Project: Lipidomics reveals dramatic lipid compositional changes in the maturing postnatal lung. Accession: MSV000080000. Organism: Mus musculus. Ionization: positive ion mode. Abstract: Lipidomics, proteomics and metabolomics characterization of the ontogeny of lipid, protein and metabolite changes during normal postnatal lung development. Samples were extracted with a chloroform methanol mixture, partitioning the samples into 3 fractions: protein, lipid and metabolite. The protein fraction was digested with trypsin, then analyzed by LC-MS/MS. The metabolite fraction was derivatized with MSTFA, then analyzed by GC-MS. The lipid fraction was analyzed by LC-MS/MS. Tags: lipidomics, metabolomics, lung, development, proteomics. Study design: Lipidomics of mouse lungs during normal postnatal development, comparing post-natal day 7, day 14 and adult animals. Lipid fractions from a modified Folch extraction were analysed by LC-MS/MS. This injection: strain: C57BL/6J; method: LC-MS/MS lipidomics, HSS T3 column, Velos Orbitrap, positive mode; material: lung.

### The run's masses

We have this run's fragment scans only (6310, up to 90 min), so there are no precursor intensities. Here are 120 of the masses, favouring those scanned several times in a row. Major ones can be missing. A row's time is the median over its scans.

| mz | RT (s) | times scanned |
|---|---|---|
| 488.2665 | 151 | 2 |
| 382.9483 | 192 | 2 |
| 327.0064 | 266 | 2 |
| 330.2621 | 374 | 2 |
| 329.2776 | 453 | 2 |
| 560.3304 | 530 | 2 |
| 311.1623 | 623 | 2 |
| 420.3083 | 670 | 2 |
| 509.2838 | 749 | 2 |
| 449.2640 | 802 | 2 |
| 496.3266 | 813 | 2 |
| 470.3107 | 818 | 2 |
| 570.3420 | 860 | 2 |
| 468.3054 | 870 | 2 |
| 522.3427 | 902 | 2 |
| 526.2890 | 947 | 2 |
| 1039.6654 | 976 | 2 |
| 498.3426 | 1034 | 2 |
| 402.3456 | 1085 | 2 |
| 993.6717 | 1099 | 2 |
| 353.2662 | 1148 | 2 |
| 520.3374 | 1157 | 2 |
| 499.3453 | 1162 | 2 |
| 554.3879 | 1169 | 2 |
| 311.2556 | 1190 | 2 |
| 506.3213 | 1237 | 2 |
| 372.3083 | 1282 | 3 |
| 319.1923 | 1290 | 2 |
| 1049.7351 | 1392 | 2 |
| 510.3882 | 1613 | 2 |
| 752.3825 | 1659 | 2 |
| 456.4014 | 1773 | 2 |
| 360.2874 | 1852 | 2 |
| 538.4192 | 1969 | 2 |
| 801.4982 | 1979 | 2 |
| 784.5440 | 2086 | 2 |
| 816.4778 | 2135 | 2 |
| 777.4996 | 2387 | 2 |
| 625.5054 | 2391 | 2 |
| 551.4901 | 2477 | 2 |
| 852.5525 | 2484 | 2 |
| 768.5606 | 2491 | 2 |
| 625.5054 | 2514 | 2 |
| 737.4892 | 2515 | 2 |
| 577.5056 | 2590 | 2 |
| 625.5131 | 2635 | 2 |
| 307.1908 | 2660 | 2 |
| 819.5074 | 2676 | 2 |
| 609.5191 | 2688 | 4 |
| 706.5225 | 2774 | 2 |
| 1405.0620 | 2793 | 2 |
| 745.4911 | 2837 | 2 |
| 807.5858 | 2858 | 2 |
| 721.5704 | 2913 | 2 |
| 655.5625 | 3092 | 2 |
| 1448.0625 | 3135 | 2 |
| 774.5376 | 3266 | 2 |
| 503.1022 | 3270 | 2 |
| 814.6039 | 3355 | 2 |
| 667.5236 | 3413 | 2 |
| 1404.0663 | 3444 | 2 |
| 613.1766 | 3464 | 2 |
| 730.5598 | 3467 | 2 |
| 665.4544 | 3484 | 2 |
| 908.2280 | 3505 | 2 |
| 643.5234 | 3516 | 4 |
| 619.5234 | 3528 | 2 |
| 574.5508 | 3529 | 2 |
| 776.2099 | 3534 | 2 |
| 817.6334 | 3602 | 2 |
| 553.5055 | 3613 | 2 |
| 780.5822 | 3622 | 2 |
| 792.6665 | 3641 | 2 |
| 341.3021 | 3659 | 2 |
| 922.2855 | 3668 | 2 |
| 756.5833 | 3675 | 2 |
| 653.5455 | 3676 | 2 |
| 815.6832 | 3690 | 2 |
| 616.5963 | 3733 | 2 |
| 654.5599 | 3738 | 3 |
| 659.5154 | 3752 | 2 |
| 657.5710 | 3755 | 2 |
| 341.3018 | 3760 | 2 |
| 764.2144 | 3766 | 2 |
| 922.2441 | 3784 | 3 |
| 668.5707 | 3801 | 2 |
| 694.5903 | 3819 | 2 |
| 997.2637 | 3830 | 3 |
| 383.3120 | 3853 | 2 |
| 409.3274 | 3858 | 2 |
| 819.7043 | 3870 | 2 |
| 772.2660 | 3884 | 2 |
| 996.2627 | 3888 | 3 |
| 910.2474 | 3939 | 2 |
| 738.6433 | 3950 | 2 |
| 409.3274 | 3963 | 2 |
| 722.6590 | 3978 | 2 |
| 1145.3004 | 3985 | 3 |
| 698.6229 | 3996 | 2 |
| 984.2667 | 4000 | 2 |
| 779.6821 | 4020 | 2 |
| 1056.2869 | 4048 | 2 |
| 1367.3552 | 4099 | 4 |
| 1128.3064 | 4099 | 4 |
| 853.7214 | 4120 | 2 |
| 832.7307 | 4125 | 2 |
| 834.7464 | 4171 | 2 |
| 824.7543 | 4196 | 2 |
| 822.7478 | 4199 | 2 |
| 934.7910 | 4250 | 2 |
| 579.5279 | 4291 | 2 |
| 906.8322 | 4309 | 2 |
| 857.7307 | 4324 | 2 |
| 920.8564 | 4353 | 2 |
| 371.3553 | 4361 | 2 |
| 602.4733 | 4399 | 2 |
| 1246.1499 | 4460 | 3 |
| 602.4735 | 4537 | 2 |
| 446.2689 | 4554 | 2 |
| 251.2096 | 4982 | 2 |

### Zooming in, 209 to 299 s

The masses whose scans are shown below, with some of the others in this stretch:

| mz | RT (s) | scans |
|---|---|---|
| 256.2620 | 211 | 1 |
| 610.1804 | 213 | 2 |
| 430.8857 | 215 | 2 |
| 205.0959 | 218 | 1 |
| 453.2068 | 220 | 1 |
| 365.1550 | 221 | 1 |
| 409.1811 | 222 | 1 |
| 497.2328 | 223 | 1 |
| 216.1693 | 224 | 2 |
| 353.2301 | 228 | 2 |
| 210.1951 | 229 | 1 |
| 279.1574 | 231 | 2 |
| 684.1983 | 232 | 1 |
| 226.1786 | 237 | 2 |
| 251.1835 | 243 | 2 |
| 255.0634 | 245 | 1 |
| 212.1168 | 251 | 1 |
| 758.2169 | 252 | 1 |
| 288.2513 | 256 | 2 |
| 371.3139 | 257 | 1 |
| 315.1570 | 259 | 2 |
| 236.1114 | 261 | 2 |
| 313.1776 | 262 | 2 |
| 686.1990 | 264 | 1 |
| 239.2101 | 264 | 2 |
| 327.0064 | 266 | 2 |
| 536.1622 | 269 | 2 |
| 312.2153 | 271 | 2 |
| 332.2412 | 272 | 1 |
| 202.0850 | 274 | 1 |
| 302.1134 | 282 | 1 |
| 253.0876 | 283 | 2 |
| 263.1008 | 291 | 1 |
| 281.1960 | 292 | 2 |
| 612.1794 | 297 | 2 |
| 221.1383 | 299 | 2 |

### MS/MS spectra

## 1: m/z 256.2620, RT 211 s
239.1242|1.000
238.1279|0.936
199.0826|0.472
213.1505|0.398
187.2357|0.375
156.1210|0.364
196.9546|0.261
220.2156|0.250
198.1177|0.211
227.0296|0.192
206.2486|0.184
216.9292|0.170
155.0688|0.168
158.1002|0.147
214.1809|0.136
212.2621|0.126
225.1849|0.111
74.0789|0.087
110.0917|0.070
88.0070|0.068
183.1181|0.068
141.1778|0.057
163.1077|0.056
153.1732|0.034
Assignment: Best ion formula, uncertain: C16H34NO+. This scan alone may not settle the call. Some main peaks are unassigned, so the spectrum may be mixed.

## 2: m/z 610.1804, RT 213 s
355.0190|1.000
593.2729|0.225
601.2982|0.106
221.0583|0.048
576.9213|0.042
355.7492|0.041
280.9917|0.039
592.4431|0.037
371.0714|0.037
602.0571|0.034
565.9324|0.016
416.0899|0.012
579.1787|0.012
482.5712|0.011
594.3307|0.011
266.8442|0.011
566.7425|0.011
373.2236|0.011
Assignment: Likely siloxane background ion. This scan alone may not settle the call.

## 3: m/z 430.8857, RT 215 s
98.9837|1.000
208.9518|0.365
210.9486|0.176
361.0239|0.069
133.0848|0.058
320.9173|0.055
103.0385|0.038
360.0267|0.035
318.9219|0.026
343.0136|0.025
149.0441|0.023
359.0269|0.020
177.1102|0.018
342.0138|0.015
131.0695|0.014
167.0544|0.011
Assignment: Likely inorganic or metal-containing ion.

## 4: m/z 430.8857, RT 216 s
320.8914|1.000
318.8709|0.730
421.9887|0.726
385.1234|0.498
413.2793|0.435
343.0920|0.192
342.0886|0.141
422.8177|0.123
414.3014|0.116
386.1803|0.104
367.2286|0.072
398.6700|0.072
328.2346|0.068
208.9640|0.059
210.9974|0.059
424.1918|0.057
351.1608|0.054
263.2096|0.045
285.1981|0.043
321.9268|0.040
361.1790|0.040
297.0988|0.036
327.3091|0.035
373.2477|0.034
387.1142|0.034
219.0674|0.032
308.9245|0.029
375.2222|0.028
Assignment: Likely inorganic or metal-containing ion. This scan alone may not settle the call.

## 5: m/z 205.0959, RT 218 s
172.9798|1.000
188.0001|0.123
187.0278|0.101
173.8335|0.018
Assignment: Best ion formula, uncertain: C11H13N2O2+. Some main peaks are unassigned, so the spectrum may be mixed.

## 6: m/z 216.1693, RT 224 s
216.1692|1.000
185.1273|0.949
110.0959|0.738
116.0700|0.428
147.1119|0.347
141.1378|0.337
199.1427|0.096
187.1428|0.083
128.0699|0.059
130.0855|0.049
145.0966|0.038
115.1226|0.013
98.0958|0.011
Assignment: Likely formula C10H21N3O2 ([M+H]+, ion C10H22N3O2+). Class: Carboxylic acids and derivatives.
Peaks: 216.1692 precursor; 199.1427 C10H19N2O2+ loss of NH3; 187.1428 C9H19N2O2+ loss of CH3N; 185.1273 C9H17N2O2+ loss of CH5N; 147.1119 C6H15N2O2+ loss of C4H7N; 141.1378 C8H17N2+ loss of C2H5NO2; 130.0855 C6H12NO2+ loss of C4H10N2; 128.0699 C6H10NO2+ loss of C4H12N2; 116.0700 C5H10NO2+ loss of C5H12N2; 110.0959 C7H12N+ loss of C3H10N2O2

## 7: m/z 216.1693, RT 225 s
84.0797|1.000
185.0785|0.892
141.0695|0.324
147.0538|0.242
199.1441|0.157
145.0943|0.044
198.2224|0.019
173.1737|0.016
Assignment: Best ion formula, uncertain: C10H22N3O2+. Some main peaks are unassigned, so the spectrum may be mixed.

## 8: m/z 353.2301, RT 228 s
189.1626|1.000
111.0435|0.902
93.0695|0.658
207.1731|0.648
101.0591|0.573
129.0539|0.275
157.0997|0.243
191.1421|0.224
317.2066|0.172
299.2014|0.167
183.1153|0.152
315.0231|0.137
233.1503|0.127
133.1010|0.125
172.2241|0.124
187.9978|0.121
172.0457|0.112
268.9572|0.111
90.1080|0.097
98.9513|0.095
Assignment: Best ion formula, uncertain: C20H33O5+.
Peaks: 207.1731 C14H23O+ loss of C6H10O4; 191.1421 C13H19O+ loss of C7H14O4; 189.1626 C14H21+ loss of C6H12O5; 183.1153 C14H15+; 157.0997 C12H13+; 133.1010 C10H13+; 129.0539 C6H9O3+; 111.0435 C6H7O2+; 101.0591 C5H9O2+; 93.0695 C7H9+

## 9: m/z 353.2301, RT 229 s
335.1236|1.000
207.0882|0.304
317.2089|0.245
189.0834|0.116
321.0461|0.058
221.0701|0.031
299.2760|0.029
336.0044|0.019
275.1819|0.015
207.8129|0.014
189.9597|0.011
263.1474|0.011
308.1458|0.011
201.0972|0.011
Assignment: Best ion formula, uncertain: C20H33O5+. This scan alone may not settle the call. Some main peaks are unassigned, so the spectrum may be mixed.

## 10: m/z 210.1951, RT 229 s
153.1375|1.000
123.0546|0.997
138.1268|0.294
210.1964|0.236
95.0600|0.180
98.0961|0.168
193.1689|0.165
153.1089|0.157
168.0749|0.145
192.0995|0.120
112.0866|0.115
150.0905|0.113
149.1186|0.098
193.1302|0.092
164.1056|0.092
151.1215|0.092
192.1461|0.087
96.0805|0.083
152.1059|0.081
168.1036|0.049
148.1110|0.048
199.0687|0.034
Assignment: Best ion formula, uncertain: C12H24N3+.
Peaks: 210.1964 precursor; 193.1689 C12H21N2+ loss of NH3; 153.1375 C9H17N2+ loss of C3H7N; 151.1215 C9H15N2+ loss of C3H9N; 138.1268 C9H16N+ loss of C3H8N2; 112.0866 C5H10N3+ loss of C7H14; 98.0961 C6H12N+ loss of C6H12N2; 96.0805 C6H10N+ loss of C6H14N2; 95.0600 C5H7N2+ loss of C7H17N

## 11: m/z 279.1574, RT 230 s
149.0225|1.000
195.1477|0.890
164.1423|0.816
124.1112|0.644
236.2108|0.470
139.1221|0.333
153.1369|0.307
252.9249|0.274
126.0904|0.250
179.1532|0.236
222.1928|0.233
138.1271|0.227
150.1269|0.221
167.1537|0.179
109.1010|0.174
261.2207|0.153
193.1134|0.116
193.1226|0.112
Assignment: Best ion formula, uncertain: C16H23O4+. This scan alone may not settle the call.

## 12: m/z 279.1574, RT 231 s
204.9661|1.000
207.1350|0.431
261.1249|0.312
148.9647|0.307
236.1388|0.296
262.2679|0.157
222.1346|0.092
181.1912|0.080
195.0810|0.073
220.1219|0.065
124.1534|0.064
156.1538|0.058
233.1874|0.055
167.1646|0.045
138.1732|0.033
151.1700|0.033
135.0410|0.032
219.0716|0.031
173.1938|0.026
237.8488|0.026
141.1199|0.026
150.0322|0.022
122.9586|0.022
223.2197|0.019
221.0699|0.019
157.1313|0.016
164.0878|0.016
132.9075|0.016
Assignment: Best ion formula, uncertain: C16H23O4+. This scan alone may not settle the call. Some main peaks are unassigned, so the spectrum may be mixed.

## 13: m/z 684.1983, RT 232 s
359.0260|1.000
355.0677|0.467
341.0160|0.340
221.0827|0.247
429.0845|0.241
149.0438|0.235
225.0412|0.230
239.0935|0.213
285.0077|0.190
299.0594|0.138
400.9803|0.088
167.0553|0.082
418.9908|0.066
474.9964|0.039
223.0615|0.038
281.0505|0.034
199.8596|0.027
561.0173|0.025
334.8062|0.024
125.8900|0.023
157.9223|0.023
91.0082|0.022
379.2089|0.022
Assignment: Likely siloxane background ion.

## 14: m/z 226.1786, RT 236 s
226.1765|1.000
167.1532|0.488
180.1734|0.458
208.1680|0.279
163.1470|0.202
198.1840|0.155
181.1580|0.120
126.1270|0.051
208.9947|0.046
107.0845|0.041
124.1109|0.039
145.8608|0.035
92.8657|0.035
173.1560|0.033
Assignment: Neutral losses: H2O to 208.1680, CO to 198.1840, CH3NO to 181.1580, CH2O2 to 180.1734. Fragments with one fitting formula: 167.1532 C10H19N2+, 163.1470 C12H19+, 126.1270 C8H16N+, 124.1109 C8H14N+, 107.0845 C8H11+.

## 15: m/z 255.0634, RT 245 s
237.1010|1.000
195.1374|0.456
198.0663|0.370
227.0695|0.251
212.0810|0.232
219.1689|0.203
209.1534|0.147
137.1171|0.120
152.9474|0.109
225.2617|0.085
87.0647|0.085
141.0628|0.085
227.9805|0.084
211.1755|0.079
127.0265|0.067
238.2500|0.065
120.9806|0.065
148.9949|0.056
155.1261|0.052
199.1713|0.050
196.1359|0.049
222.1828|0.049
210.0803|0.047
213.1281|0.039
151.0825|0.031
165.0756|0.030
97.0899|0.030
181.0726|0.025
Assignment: Best ion formula, uncertain: C15H11O4+. Some main peaks are unassigned, so the spectrum may be mixed.

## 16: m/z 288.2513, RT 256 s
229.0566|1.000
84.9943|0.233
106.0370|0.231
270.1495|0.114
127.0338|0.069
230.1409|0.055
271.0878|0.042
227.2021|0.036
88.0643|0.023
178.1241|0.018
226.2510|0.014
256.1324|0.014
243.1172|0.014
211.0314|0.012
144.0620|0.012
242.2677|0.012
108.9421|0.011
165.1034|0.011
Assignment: Best ion formula, uncertain: C16H34NO3+. Some main peaks are unassigned, so the spectrum may be mixed.

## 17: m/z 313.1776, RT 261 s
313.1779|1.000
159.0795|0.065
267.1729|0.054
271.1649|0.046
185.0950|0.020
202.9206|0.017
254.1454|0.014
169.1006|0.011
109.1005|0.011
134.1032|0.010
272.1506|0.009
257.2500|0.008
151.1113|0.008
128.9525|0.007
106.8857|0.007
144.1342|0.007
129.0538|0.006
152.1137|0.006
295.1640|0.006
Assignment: Ion formula C20H25O3+; adduct and structure open.
Peaks: 313.1779 precursor; 267.1729 C19H23O+ loss of CH2O2; 185.0950 C13H13O+ loss of C7H12O2; 169.1006 C13H13+ loss of C7H12O3; 159.0795 C11H11O+ loss of C9H14O2; 151.1113 C10H15O+ loss of C10H10O2; 129.0538 C6H9O3+ loss of C14H16; 109.1005 C8H13+

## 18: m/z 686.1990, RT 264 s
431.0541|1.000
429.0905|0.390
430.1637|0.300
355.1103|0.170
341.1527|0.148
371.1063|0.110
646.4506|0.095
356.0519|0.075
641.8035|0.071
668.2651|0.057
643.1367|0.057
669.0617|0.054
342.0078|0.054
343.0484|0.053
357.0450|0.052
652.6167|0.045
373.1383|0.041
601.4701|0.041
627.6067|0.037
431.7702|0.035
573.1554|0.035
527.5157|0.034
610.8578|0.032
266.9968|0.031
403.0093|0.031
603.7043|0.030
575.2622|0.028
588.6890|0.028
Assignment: Candidate ion formulas, none certain: C26H41NO18P+, score 0.15.

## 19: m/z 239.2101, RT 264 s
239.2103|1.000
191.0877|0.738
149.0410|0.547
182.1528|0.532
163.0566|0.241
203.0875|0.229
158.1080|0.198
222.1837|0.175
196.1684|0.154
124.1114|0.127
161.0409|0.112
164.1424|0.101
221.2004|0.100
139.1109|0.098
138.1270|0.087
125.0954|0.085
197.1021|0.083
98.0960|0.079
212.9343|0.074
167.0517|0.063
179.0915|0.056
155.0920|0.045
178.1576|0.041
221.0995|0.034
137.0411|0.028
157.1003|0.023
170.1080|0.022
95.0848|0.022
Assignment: Best ion formula, uncertain: C14H27N2O+. The call may need more than this one scan.

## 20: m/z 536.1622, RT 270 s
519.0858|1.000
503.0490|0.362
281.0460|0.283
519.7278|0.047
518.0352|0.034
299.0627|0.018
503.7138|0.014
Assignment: Likely siloxane background ion. This scan alone may not settle the call.

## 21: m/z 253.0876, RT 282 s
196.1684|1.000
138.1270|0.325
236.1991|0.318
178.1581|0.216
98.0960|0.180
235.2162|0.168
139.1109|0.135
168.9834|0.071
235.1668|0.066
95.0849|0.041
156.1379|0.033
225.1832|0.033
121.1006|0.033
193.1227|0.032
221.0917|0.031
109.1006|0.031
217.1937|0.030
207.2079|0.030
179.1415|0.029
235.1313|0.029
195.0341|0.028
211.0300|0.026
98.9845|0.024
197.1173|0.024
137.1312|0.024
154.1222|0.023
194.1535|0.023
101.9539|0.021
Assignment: Fragments with one fitting formula: 139.1109 C9H15O+.

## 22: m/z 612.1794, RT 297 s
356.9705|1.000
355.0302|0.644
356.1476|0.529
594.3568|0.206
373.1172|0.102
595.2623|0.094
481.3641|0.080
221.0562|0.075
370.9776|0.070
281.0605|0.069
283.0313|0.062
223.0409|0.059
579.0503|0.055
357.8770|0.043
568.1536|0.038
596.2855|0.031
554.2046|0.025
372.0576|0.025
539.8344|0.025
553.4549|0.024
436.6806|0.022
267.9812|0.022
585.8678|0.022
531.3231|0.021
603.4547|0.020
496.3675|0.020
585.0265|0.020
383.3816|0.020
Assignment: Candidate ion formulas, none certain: C27H35NO13P+, score 0.11.

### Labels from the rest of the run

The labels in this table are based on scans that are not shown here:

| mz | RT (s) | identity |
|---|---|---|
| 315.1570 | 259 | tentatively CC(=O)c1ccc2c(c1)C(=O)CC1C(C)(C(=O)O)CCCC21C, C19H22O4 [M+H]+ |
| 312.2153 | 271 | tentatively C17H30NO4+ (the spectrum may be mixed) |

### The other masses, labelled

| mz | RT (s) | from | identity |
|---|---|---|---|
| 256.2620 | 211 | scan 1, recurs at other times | tentatively C16H34NO+ (the spectrum may be mixed) (perhaps background, or a peak's tail) |
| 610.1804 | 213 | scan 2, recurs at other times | probably a siloxane background ion (perhaps background, or a peak's tail) |
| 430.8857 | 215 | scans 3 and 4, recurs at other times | probably an inorganic or metal-containing ion (perhaps background, or a peak's tail) |
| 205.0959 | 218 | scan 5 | tentatively C11H13N2O2+ (the spectrum may be mixed) |
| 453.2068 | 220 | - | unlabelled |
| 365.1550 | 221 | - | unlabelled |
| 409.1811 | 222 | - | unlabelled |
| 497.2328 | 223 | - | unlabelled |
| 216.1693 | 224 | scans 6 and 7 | probably C10H21N3O2 [M+H]+ |
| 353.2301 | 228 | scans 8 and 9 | tentatively C20H33O5+ |
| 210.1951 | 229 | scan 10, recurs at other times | tentatively C12H24N3+ (perhaps background, or a peak's tail) |
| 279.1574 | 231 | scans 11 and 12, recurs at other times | tentatively C16H23O4+ (perhaps background, or a peak's tail) |
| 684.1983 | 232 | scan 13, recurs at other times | probably a siloxane background ion (perhaps background, or a peak's tail) |
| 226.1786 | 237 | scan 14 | unlabelled |
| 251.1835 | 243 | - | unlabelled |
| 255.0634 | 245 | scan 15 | tentatively C15H11O4+ (the spectrum may be mixed) |
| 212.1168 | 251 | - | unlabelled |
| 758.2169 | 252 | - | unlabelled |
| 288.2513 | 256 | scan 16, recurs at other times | tentatively C16H34NO3+ (the spectrum may be mixed) (perhaps background, or a peak's tail) |
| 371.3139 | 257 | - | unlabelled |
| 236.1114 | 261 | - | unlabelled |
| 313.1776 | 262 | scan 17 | C20H25O3+ |
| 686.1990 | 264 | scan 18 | unlabelled |
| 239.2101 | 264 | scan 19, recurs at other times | tentatively C14H27N2O+ (perhaps background, or a peak's tail) |
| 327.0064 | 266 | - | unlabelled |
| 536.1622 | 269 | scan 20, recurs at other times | probably a siloxane background ion (perhaps background, or a peak's tail) |
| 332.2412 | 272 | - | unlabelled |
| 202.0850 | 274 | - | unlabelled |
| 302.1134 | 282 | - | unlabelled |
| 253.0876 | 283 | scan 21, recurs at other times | unlabelled (perhaps background, or a peak's tail) |
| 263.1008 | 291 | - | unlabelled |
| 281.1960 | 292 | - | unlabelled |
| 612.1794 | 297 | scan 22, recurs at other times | unlabelled (perhaps background, or a peak's tail) |
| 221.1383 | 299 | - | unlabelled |